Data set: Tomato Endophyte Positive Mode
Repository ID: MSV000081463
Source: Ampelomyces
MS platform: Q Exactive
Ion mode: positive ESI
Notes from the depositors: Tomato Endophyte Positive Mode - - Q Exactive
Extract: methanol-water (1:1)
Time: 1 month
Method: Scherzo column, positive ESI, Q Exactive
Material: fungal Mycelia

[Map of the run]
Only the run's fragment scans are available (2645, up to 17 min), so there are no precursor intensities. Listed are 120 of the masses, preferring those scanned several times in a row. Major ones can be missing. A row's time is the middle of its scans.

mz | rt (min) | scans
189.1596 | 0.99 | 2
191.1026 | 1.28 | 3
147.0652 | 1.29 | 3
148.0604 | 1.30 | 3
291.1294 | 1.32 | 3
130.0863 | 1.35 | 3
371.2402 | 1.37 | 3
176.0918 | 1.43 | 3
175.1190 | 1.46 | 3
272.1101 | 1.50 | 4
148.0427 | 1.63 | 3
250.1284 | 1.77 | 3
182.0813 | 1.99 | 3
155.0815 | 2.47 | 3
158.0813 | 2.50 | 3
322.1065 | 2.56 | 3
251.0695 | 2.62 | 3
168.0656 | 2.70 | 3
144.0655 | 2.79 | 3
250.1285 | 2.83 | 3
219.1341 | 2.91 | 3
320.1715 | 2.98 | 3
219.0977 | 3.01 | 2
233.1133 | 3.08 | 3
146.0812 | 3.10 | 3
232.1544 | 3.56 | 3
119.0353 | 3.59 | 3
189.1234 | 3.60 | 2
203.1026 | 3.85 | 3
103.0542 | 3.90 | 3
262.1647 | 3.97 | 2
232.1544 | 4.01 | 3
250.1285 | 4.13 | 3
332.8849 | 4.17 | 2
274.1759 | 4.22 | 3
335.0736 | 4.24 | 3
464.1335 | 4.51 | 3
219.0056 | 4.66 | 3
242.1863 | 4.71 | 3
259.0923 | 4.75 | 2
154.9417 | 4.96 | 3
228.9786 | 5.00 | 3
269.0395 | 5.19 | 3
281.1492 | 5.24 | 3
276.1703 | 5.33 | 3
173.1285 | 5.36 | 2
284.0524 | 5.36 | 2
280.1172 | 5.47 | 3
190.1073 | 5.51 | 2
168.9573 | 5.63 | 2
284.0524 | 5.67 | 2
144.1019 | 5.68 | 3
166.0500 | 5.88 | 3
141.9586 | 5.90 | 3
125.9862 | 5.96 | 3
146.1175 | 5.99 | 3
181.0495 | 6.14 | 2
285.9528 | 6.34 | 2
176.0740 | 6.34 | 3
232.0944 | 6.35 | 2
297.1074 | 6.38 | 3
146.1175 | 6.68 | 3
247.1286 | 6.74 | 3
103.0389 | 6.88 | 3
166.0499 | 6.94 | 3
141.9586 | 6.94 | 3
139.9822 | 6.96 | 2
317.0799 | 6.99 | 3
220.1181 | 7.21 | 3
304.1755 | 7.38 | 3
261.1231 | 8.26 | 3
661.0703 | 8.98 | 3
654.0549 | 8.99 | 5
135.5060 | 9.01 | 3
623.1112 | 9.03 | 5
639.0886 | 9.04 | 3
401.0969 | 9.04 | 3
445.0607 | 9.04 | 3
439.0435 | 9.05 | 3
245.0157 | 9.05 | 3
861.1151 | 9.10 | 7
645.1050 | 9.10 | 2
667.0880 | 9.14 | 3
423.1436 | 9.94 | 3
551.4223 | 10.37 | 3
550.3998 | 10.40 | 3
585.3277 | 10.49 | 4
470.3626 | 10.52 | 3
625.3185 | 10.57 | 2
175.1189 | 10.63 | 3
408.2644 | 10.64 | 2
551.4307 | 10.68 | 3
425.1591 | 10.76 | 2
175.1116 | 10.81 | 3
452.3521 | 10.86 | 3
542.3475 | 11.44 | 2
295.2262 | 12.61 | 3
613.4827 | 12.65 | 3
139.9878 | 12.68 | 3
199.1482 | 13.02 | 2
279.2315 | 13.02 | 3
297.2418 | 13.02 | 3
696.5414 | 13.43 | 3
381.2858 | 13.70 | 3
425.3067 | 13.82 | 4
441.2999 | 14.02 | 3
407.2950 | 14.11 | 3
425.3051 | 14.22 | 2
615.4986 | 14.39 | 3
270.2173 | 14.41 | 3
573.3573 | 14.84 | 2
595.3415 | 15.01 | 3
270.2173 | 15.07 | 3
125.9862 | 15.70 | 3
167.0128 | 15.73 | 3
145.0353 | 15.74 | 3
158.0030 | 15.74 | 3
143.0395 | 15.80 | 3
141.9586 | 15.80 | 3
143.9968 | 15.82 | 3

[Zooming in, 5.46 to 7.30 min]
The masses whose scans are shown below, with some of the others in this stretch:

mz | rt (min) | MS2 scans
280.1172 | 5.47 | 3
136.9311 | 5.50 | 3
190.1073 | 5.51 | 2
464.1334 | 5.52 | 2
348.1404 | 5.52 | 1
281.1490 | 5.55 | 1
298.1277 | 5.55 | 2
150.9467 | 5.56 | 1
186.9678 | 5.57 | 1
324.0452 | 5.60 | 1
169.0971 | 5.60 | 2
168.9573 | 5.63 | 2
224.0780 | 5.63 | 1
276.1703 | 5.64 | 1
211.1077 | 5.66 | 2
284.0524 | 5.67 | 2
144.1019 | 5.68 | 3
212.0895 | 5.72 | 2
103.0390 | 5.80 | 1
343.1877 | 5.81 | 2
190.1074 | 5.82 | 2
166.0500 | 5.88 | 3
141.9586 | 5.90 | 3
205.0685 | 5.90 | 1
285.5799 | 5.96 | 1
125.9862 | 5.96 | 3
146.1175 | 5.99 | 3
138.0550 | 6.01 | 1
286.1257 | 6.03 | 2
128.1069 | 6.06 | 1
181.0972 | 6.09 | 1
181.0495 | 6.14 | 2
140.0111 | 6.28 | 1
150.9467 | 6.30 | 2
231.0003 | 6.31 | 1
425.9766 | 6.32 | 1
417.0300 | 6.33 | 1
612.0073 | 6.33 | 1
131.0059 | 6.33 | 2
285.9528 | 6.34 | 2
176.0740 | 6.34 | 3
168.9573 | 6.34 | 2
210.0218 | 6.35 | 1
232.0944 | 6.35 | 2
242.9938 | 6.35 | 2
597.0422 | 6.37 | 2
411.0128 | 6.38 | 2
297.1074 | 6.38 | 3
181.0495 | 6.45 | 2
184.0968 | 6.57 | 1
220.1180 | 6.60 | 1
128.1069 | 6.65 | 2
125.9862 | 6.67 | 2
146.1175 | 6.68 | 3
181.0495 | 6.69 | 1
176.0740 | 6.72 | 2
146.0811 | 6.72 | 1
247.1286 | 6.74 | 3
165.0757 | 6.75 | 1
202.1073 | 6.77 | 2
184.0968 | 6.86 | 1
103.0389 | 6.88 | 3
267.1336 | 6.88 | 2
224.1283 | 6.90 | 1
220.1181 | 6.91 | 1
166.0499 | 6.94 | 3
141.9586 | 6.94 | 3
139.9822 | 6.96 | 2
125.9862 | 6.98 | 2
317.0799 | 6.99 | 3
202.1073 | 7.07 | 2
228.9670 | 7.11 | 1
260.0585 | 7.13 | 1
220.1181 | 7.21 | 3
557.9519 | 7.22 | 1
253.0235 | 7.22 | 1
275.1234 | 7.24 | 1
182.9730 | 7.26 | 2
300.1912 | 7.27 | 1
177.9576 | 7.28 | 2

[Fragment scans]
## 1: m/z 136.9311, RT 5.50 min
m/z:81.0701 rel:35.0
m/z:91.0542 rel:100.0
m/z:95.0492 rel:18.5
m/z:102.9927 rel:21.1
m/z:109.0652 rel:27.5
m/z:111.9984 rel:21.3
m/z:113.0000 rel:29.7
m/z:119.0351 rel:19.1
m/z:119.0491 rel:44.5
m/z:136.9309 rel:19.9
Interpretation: Formula: undetermined. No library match.

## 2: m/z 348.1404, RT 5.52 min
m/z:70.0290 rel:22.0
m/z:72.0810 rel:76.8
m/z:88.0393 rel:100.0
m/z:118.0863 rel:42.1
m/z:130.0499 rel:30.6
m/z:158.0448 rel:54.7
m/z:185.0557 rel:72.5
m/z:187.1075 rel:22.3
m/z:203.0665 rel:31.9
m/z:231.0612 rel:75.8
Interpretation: C13H22N3O8+; most likely C13H21N3O8 as [M+H]+. No structure assigned.
Candidates for C13H21N3O8 [M+H]+, with the chance of each: 47% Asp-Asp-Val, CC(C)C(NC(=O)C(CC(=O)O)NC(=O)C(N)CC(=O)O)C(=O)O; 53% none of these
Peaks: 70.0290 C3H4NO+; 72.0810 C4H10N+; 88.0393 C3H6NO2+; 118.0863 C5H12NO2+; 130.0499 C5H8NO3+; 158.0448 C6H8NO4+; 185.0557 C7H9N2O4+; 187.1075 C8H15N2O3+; 203.0665 C7H11N2O5+; 231.0612 C8H11N2O6+

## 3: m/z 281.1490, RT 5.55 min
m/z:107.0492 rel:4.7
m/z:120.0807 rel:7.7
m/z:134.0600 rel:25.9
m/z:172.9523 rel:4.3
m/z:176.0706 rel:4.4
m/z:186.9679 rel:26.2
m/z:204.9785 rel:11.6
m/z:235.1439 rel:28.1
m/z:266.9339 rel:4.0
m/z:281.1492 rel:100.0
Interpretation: Tentative composition C14H21N2O4+. Likely class: Carboxylic acids and derivatives. This scan alone may not settle the call.
Candidates for C14H20N2O4 [M+H]+, with the chance of each: 14% CCC(C)C(N=Cc1c(CO)cnc(C)c1O)C(=O)O; 86% none of these
Peaks: 107.0492 C7H7O+; 120.0807 C8H10N+; 134.0600 C8H8NO+; 176.0706 C10H10NO2+; 235.1439 C13H19N2O2+; 281.1492 C14H21N2O4+ (precursor)

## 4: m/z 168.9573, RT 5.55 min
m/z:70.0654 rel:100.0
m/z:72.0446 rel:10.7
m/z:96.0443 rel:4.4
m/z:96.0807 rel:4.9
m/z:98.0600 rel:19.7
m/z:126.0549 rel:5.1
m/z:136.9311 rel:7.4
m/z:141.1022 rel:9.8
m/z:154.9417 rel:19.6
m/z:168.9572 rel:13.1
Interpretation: Likely metal adduct ion. This scan alone may not settle the call.

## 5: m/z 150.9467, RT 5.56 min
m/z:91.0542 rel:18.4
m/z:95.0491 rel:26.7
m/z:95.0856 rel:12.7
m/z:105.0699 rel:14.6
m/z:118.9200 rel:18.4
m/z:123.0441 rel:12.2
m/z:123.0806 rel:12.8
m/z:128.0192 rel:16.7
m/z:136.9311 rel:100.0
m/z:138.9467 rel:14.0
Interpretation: Losses from the precursor: CH4O to 118.9200. Formula: undetermined. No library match.

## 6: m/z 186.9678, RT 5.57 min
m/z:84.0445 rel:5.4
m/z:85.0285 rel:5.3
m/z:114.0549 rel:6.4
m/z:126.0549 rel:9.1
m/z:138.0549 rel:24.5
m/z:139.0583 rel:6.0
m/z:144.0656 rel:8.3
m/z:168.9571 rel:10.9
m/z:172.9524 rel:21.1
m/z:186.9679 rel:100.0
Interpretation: Likely inorganic or metal-containing ion. This scan alone may not settle the call.

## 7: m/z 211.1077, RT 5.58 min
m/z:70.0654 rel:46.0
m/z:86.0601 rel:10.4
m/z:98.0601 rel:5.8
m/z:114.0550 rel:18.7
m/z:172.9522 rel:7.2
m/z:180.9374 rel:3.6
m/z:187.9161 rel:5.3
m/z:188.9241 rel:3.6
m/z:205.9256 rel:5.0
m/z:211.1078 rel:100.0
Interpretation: [M+H]+ of C10H14N2O3; a weak lead is Cyclic-Pro-hyp, O=C1C2CC(O)CN2C(=O)C2CCCN12 or something close to it. Likely class: Carboxylic acids and derivatives. This scan alone may not settle the call.
Peaks: 70.0654 C4H8N+; 86.0601 C4H8NO+; 98.0601 C5H8NO+; 114.0550 C5H8NO2+; 211.1078 C10H15N2O3+ (precursor)

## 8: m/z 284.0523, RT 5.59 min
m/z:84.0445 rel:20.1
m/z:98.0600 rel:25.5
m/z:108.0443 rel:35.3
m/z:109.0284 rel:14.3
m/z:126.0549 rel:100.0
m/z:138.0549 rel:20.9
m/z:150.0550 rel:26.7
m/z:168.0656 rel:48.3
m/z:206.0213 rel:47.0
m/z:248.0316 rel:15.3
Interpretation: Likely N-Acetyl-D-Glucosamine 6-Phosphate, CC(=O)NC1C(O)OC(COP(=O)(O)O)C(O)C1O (C8H16NO9P, [M+H-H2O]+).
Candidates for C8H16NO9P [M+H-H2O]+, with the chance of each: 77% N-Acetyl-D-Glucosamine 6-Phosphate, CC(=O)NC1C(O)OC(COP(=O)(O)O)C(O)C1O; 23% none of these
Peaks: 84.0445 C4H6NO+; 98.0600 C5H8NO+; 108.0443 C6H6NO+; 109.0284 C6H5O2+; 126.0549 C6H8NO2+; 138.0549 C7H8NO2+; 150.0550 C8H8NO2+; 206.0213 C6H9NO5P+; 248.0316 C8H11NO6P+

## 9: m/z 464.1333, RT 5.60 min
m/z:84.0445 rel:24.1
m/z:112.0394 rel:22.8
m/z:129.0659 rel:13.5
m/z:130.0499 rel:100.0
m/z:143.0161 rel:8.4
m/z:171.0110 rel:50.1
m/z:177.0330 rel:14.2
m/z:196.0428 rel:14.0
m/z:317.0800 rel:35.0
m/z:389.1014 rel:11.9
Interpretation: C17H26N3O10S+; most likely C17H25N3O10S as [M+H]+. No structure assigned. Likely class: Carboxylic acids and derivatives.
Peaks: 84.0445 C4H6NO+; 112.0394 C5H6NO2+; 129.0659 C5H9N2O2+; 130.0499 C5H8NO3+; 143.0161 C6H7O2S+; 171.0110 C7H7O3S+; 196.0428 C9H10NO2S+; 317.0800 C12H17N2O6S+; 389.1014 C15H21N2O8S+

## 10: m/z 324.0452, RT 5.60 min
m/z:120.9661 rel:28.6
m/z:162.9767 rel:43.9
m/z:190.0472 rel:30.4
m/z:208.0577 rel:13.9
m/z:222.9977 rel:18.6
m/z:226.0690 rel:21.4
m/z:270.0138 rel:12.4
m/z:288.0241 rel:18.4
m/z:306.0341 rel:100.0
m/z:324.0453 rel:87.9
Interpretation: Tentatively N-Acetyl-D-Glucosamine 6-Phosphate, CC(=O)NC1C(O)OC(COP(=O)(O)O)C(O)C1O (C8H16NO9P, [M+Na]+). Likely class: Organooxygen compounds.
Candidates for C8H16NO9P [M+Na]+, with the chance of each: 65% N-Acetyl-D-Glucosamine 6-Phosphate, CC(=O)NC1C(O)OC(COP(=O)(O)O)C(O)C1O; 8% CC(=O)NC(C=O)C(O)C(O)C(O)COP(=O)(O)O; 4% CC(=O)C1(O)OC(COP(=O)(O)O)C(O)C(O)C1N; 4% CC(=O)NC(C=O)C(O)C(O)C(O)C(O)P(=O)(O)O; 3% CC(=O)NC(C=O)C(O)C(OP(=O)(O)O)C(O)CO; 16% none of these
Peaks: 162.9767 C2H5NaO5P+; 190.0472 C3H13NO6P+; 222.9977 C4H9NaO7P+; 226.0690 C8H13NNaO5+; 306.0341 C8H14NNaO8P+; 324.0453 C8H16NNaO9P+ (precursor)

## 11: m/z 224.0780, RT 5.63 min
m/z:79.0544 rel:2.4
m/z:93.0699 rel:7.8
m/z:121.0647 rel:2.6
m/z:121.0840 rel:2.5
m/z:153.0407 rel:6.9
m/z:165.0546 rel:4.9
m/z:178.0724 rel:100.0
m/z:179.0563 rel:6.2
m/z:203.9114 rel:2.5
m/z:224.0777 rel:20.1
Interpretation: C8H10N5O3+; most likely C8H9N5O3 as [M+H]+. No structure assigned.
Candidates for C8H9N5O3 [M+H]+, with the chance of each: 49% 2-[(6-oxo-1,7-dihydropurin-2-yl)amino]propanoic acid, CC(Nc1nc2nc[nH]c2c(=O)[nH]1)C(=O)O; 8% N2-Carboxyethyl-guanine, O=C(O)CCNc1nc2nc[nH]c2c(=O)[nH]1; 43% none of these
Peaks: 153.0407 C5H5N4O2+; 178.0724 C7H8N5O+; 179.0563 C7H7N4O2+; 224.0777 C8H10N5O3+ (precursor)

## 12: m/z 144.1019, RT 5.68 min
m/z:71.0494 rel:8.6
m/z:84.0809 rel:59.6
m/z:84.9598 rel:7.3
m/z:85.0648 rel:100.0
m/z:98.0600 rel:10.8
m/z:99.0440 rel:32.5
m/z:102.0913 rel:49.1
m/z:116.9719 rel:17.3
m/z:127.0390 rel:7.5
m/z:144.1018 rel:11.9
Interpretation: The ion is C7H14NO2+.
Peaks: 71.0494 C4H7O+; 84.0809 C5H10N+; 85.0648 C5H9O+; 98.0600 C5H8NO+; 99.0440 C5H7O2+; 102.0913 C5H12NO+; 144.1018 C7H14NO2+ (precursor)

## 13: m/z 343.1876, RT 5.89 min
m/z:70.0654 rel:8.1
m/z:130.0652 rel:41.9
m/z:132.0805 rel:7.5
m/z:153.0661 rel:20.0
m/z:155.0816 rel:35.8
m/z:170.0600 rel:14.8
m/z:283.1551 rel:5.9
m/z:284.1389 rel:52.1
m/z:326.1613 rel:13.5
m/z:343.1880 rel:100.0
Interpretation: [M+H]+ of C17H22N6O2; a weak lead is NC(N)=NCCCC1NC(=O)C(Cc2c[nH]c3ccccc23)NC1=O or something close to it. Likely class: Indoles and derivatives.
Candidates for C17H22N6O2 [M+H]+, with the chance of each: 34% NC(N)=NCCCC1NC(=O)C(Cc2c[nH]c3ccccc23)NC1=O; 66% none of these
Peaks: 70.0654 C4H8N+; 130.0652 C9H8N+; 132.0805 C9H10N+; 153.0661 C7H9N2O2+; 155.0816 C7H11N2O2+; 170.0600 C11H8NO+; 283.1551 C16H19N4O+; 284.1389 C16H18N3O2+; 326.1613 C17H20N5O2+; 343.1880 C17H23N6O2+ (precursor)

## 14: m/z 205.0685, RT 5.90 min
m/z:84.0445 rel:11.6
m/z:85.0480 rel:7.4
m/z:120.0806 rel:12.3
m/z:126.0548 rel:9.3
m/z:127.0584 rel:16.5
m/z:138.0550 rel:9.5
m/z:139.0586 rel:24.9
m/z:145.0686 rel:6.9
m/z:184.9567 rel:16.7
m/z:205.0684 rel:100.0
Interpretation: By mass alone: 138.0550 C7H8NO2+, 84.0445 C4H6NO+. Formula: undetermined. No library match.

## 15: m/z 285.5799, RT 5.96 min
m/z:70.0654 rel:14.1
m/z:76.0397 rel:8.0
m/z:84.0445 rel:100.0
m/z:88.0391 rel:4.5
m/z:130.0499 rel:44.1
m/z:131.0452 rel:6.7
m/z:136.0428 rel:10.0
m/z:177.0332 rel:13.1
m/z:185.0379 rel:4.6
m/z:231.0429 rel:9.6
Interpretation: By mass alone: 84.0445 C4H6NO+, 76.0397 C2H6NO2+, 70.0654 C4H8N+. Formula: undetermined. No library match.

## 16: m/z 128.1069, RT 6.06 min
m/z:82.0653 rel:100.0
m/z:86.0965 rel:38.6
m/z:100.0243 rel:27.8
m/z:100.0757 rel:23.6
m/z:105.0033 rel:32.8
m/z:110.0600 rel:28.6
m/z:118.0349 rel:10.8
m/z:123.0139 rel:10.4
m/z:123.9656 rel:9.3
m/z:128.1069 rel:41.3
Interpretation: The ion is C7H14NO+.
Peaks: 82.0653 C5H8N+; 86.0965 C5H12N+; 100.0757 C5H10NO+; 128.1069 C7H14NO+ (precursor)

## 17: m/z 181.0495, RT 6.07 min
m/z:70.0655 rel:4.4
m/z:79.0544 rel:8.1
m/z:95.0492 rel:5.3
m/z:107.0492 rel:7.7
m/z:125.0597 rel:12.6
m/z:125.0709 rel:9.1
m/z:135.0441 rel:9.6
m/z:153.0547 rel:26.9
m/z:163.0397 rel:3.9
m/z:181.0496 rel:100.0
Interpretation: Losses from the precursor: CO to 153.0547, CH2O2 to 135.0441, C2H2O3 to 107.0492, C3H2O3 to 95.0492. By mass alone: 153.0547 C8H9O3+, 125.0597 C7H9O2+, 107.0492 C7H7O+, 95.0492 C6H7O+, 79.0544 C6H7+. Formula: undetermined. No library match.

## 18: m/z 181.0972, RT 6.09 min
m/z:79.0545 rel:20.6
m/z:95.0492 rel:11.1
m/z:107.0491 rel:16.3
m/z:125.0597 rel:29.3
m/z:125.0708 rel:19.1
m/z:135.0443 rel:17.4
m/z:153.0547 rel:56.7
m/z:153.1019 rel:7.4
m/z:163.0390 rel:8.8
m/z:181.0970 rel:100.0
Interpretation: The ion is C9H13N2O2+.
Peaks: 79.0545 C6H7+; 95.0492 C6H7O+; 107.0491 C7H7O+; 125.0597 C7H9O2+; 125.0708 C6H9N2O+; 135.0443 C8H7O2+; 153.1019 C8H13N2O+; 181.0970 C9H13N2O2+ (precursor)

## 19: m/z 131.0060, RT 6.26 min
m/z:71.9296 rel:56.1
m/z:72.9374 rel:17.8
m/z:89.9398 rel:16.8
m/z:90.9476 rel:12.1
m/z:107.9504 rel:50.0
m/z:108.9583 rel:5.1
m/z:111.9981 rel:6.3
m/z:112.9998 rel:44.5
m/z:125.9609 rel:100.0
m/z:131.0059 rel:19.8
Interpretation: Likely inorganic or metal-containing ion.

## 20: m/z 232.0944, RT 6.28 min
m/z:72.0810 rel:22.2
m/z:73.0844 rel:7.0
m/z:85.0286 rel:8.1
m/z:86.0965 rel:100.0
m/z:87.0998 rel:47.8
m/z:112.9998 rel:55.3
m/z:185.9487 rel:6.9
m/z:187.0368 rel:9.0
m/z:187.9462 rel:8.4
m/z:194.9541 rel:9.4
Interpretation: The ion is C11H15NNaO3+. This ion alone may not settle the call.
Peaks: 72.0810 C4H10N+; 85.0286 C4H5O2+; 86.0965 C5H12N+; 187.0368 C9H8NaO3+

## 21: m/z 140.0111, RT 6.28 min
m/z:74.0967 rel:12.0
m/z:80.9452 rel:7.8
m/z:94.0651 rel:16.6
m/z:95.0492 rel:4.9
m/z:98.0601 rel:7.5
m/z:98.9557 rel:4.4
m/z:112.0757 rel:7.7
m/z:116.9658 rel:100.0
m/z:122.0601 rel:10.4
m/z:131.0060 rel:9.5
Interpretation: Formula: undetermined. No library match.

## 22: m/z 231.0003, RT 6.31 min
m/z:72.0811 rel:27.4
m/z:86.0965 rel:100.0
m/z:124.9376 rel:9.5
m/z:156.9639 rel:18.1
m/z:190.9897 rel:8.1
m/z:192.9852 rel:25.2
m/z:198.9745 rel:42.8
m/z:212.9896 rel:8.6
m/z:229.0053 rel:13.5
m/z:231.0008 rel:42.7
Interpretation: Losses from the precursor: CH4O to 198.9745. Formula: undetermined. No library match.

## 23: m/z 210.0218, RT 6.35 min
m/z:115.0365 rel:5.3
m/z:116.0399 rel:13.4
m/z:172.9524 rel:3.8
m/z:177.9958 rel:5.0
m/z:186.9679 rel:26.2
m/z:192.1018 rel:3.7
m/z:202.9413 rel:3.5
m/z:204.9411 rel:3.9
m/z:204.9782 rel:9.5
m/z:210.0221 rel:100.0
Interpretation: Tentative composition C4H11NaO6P+. The selected precursor is its M+1 isotope peak.

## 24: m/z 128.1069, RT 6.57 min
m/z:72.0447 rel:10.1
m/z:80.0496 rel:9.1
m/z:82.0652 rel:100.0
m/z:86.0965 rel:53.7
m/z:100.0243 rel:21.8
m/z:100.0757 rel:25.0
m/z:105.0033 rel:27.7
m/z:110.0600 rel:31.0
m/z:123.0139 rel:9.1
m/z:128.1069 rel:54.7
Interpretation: The ion is C7H14NO+.
Peaks: 72.0447 C3H6NO+; 80.0496 C5H6N+; 82.0652 C5H8N+; 86.0965 C5H12N+; 100.0757 C5H10NO+; 128.1069 C7H14NO+ (precursor)

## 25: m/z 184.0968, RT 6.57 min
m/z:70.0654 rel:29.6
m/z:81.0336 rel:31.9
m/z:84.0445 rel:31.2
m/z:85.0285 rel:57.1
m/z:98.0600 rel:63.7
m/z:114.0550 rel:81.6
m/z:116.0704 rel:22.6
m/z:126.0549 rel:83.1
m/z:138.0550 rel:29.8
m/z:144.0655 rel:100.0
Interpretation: Tentative composition C9H14NO3+.
Peaks: 70.0654 C4H8N+; 81.0336 C5H5O+; 84.0445 C4H6NO+; 85.0285 C4H5O2+; 98.0600 C5H8NO+; 114.0550 C5H8NO2+; 116.0704 C5H10NO2+; 126.0549 C6H8NO2+; 138.0550 C7H8NO2+; 144.0655 C6H10NO3+

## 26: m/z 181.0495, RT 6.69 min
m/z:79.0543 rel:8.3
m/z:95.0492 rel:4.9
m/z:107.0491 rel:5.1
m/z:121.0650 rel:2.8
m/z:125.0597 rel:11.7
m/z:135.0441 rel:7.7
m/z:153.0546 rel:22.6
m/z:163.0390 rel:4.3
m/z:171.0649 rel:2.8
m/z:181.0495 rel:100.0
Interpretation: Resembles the [M+H-H2O]+ spectrum of 3,4-Dihydroxymandelic acid (O=C(O)C(O)c1ccc(O)c(O)c1, m/z 167.0339); the precursor differs by +CH2. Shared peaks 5, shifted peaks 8. That gives C9H9O4+. Treat the relationship as a lead only.
Peaks: 79.0543 C6H7+; 95.0492 C6H7O+; 107.0491 C7H7O+; 125.0597 C7H9O2+; 135.0441 C8H7O2+; 153.0546 C8H9O3+; 163.0390 C9H7O3+; 181.0495 C9H9O4+ (precursor)

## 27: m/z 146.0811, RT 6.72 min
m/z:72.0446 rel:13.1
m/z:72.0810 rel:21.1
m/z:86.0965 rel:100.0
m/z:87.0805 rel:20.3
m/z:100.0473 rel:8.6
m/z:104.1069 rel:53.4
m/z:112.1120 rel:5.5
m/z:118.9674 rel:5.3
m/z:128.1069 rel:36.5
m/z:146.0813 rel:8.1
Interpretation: C6H12NO3+; most likely C6H11NO3 as [M+H]+. No structure assigned. Likely class: Carboxylic acids and derivatives.
Candidates for C6H11NO3 [M+H]+, with the chance of each: 13% 2-acetamidobutanoic acid, CCC(NC(C)=O)C(=O)O; 5% ethyl 2-acetamidoacetate, CCOC(=O)CNC(C)=O; 82% none of these
Peaks: 72.0446 C3H6NO+; 72.0810 C4H10N+; 87.0805 C5H11O+; 146.0813 C6H12NO3+ (precursor)

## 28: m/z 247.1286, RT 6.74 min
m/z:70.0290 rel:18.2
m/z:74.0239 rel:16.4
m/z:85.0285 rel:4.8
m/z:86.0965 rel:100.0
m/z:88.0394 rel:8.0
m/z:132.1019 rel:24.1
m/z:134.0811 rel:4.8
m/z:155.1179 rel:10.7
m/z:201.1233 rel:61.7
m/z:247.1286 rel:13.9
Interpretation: C10H19N2O5+; most likely C10H18N2O5 as [M+H]+. No structure assigned.
Candidates for C10H18N2O5 [M+H]+, with the chance of each: 43% beta-Aspartylleucine, CC(C)CC(NC(=O)CC(N)C(=O)O)C(=O)O; 3% Asp-Ile, CCC(C)C(NC(=O)C(N)CC(=O)O)C(=O)O; 54% none of these
Peaks: 70.0290 C3H4NO+; 74.0239 C2H4NO2+; 85.0285 C4H5O2+; 86.0965 C5H12N+; 88.0394 C3H6NO2+; 132.1019 C6H14NO2+; 134.0811 C5H12NO3+; 155.1179 C8H15N2O+; 201.1233 C9H17N2O3+; 247.1286 C10H19N2O5+ (precursor)

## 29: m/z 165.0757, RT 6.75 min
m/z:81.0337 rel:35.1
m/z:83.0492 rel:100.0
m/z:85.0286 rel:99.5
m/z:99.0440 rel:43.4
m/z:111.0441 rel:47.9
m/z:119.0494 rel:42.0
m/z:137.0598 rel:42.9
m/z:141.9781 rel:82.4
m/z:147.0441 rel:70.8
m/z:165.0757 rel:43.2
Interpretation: Losses from the precursor: 3 H2O to 111.0441. By mass alone: 99.0440 C5H7O2+. Formula: undetermined. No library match.

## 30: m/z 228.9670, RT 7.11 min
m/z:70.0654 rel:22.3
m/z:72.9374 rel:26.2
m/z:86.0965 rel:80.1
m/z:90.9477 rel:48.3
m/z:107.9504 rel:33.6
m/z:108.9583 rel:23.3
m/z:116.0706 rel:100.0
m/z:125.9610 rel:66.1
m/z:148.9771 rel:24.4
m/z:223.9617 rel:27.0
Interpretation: Likely inorganic or metal-containing ion.

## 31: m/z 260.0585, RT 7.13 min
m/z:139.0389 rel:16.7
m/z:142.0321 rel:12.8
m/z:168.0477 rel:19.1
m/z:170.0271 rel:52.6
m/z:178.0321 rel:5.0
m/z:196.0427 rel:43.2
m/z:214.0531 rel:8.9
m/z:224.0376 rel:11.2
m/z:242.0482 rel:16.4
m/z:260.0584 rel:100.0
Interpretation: The ion is C10H14NO5S+.
Peaks: 139.0389 C7H7O3+; 142.0321 C6H8NOS+; 168.0477 C8H10NOS+; 170.0271 C7H8NO2S+; 178.0321 C9H8NOS+; 196.0427 C9H10NO2S+; 214.0531 C9H12NO3S+; 224.0376 C10H10NO3S+; 242.0482 C10H12NO4S+; 260.0584 C10H14NO5S+ (precursor)

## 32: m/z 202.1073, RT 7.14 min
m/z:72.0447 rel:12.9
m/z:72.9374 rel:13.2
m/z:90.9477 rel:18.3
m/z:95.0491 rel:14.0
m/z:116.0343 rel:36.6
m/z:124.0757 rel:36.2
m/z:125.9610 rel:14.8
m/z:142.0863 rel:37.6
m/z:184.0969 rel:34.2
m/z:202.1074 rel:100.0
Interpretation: The ion is C9H16NO4+. Likely class: Organooxygen compounds.
Peaks: 72.0447 C3H6NO+; 95.0491 C6H7O+; 116.0343 C4H6NO3+; 124.0757 C7H10NO+; 142.0863 C7H12NO2+; 184.0969 C9H14NO3+; 202.1074 C9H16NO4+ (precursor)

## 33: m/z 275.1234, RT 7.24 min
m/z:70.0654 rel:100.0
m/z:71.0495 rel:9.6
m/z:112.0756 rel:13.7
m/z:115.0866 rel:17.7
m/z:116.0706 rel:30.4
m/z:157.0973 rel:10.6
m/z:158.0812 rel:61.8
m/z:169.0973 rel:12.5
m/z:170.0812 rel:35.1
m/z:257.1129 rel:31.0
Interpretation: C11H19N2O6+; most likely C11H18N2O6 as [M+H]+. No structure assigned. Likely class: Carboxylic acids and derivatives.
Candidates for C11H18N2O6 [M+H]+, with the chance of each: 20% CC(=O)NC(CCCNC(=O)CCC(=O)O)C(=O)O (in silico); 5% CC(=O)NCCCC(NC(=O)CCC(=O)O)C(=O)O (in silico); 75% none of these
Peaks: 70.0654 C4H8N+; 71.0495 C4H7O+; 112.0756 C6H10NO+; 115.0866 C5H11N2O+; 116.0706 C5H10NO2+; 157.0973 C7H13N2O2+; 158.0812 C7H12NO3+; 169.0973 C8H13N2O2+; 170.0812 C8H12NO3+; 257.1129 C11H17N2O5+

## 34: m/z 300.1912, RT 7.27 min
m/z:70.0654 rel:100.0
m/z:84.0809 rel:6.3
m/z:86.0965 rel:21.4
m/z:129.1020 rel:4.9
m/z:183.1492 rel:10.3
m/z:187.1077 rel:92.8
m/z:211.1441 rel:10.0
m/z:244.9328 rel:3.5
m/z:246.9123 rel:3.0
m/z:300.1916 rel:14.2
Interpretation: C14H26N3O4+; most likely C14H25N3O4 as [M+H]+. No structure assigned. Likely class: Carboxylic acids and derivatives.
Candidates for C14H25N3O4 [M+H]+, with the chance of each: 16% Ile-Pro-Ala, CCC(C)C(N)C(=O)N1CCCC1C(=O)NC(C)C(=O)O; 11% Leu-Pro-Ala, CC(C)CC(N)C(=O)N1CCCC1C(=O)NC(C)C(=O)O; 73% none of these
Peaks: 70.0654 C4H8N+; 84.0809 C5H10N+; 86.0965 C5H12N+; 129.1020 C6H13N2O+; 183.1492 C10H19N2O+; 187.1077 C8H15N2O3+; 211.1441 C11H19N2O2+; 300.1916 C14H26N3O4+ (precursor)

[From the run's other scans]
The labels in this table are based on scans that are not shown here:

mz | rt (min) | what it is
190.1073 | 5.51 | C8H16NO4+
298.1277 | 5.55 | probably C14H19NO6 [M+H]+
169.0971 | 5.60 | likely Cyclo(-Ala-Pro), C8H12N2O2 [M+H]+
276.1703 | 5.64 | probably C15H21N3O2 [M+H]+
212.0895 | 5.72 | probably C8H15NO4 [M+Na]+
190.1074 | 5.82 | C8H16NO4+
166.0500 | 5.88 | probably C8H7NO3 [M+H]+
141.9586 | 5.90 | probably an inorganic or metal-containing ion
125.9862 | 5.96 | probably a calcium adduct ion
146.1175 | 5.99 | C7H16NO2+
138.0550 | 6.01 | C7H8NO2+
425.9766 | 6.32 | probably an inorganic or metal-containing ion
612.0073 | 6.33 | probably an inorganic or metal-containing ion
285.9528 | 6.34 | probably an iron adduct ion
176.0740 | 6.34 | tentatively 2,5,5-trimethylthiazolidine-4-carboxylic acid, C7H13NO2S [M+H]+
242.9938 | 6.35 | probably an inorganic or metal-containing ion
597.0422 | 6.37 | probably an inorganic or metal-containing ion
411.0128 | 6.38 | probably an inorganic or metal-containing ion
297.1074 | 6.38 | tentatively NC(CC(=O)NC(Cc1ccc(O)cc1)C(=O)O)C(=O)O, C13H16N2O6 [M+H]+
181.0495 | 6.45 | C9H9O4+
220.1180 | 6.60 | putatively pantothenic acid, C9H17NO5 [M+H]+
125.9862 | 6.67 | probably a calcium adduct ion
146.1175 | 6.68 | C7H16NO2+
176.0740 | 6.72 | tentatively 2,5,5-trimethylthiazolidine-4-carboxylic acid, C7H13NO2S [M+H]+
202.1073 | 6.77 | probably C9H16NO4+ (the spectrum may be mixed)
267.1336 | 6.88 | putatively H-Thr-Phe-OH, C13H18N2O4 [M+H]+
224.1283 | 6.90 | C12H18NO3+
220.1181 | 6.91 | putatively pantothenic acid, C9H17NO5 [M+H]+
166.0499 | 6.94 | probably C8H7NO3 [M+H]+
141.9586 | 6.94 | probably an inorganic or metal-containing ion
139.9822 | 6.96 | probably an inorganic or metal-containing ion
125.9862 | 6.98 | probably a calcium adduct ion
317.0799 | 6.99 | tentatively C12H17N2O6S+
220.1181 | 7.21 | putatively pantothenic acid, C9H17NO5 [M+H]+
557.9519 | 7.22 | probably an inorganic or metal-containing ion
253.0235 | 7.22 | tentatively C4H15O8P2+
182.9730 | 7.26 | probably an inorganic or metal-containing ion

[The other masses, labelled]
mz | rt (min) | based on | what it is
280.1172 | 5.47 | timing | probably [M+H-H2O]+ of the molecule that gives 298.1277 (C14H19NO6)
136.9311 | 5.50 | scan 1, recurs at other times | not assigned (perhaps background, or a peak's tail)
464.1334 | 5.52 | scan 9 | probably C17H25N3O10S [M+H]+
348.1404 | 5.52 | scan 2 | probably C13H21N3O8 [M+H]+
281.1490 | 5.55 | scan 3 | tentatively C14H21N2O4+
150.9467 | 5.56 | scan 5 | not assigned
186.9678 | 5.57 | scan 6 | probably an inorganic or metal-containing ion
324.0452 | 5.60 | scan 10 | tentatively N-Acetyl-D-Glucosamine 6-Phosphate, C8H16NO9P [M+Na]+
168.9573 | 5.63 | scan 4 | probably a metal adduct ion
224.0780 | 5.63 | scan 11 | probably C8H9N5O3 [M+H]+
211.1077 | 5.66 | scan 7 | tentatively Cyclic-Pro-hyp or an isomer, C10H14N2O3 [M+H]+
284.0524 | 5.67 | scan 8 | likely N-Acetyl-D-Glucosamine 6-Phosphate, C8H16NO9P [M+H-H2O]+
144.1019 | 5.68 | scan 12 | C7H14NO2+
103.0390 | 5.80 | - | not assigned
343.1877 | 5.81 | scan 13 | tentatively NC(N)=NCCCC1NC(=O)C(Cc2c[nH]c3ccccc23)NC1=O or an isomer, C17H22N6O2 [M+H]+
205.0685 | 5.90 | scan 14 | not assigned
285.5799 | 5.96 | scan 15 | not assigned
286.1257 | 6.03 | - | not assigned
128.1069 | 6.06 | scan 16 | C7H14NO+
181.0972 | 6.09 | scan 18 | C9H13N2O2+
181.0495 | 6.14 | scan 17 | not assigned
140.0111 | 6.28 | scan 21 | not assigned
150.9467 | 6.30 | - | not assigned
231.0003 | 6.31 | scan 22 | not assigned
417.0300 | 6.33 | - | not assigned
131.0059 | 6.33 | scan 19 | probably an inorganic or metal-containing ion
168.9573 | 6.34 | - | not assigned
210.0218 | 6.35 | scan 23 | perhaps an isotope peak of C4H11NaO6P+
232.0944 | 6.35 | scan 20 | probably C11H15NNaO3+
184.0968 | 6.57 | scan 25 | tentatively C9H14NO3+
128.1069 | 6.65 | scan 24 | C7H14NO+
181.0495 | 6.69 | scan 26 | C9H9O4+
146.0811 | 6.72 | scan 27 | probably C6H11NO3 [M+H]+
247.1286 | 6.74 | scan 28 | probably C10H18N2O5 [M+H]+
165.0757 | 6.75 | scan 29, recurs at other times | not assigned (perhaps background, or a peak's tail)
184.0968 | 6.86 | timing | probably [M+H-2H2O]+ of the molecule that gives 220.1181 (putatively pantothenic acid)
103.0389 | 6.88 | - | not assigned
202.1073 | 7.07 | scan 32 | C9H16NO4+
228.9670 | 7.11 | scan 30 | probably an inorganic or metal-containing ion
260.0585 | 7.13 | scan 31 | C10H14NO5S+
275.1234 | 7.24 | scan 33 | probably C11H18N2O6 [M+H]+
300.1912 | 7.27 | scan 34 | probably C14H25N3O4 [M+H]+
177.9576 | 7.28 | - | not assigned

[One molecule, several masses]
- At 5.55 min, 2 masses probably come from one molecule, C14H19NO6: 298.1277 [M+H]+ and 280.1172 [M+H-H2O]+.
- At 6.91 min, 2 masses probably come from one molecule, putatively pantothenic acid (C9H17NO5): 220.1181 [M+H]+ and 184.0968 [M+H-2H2O]+.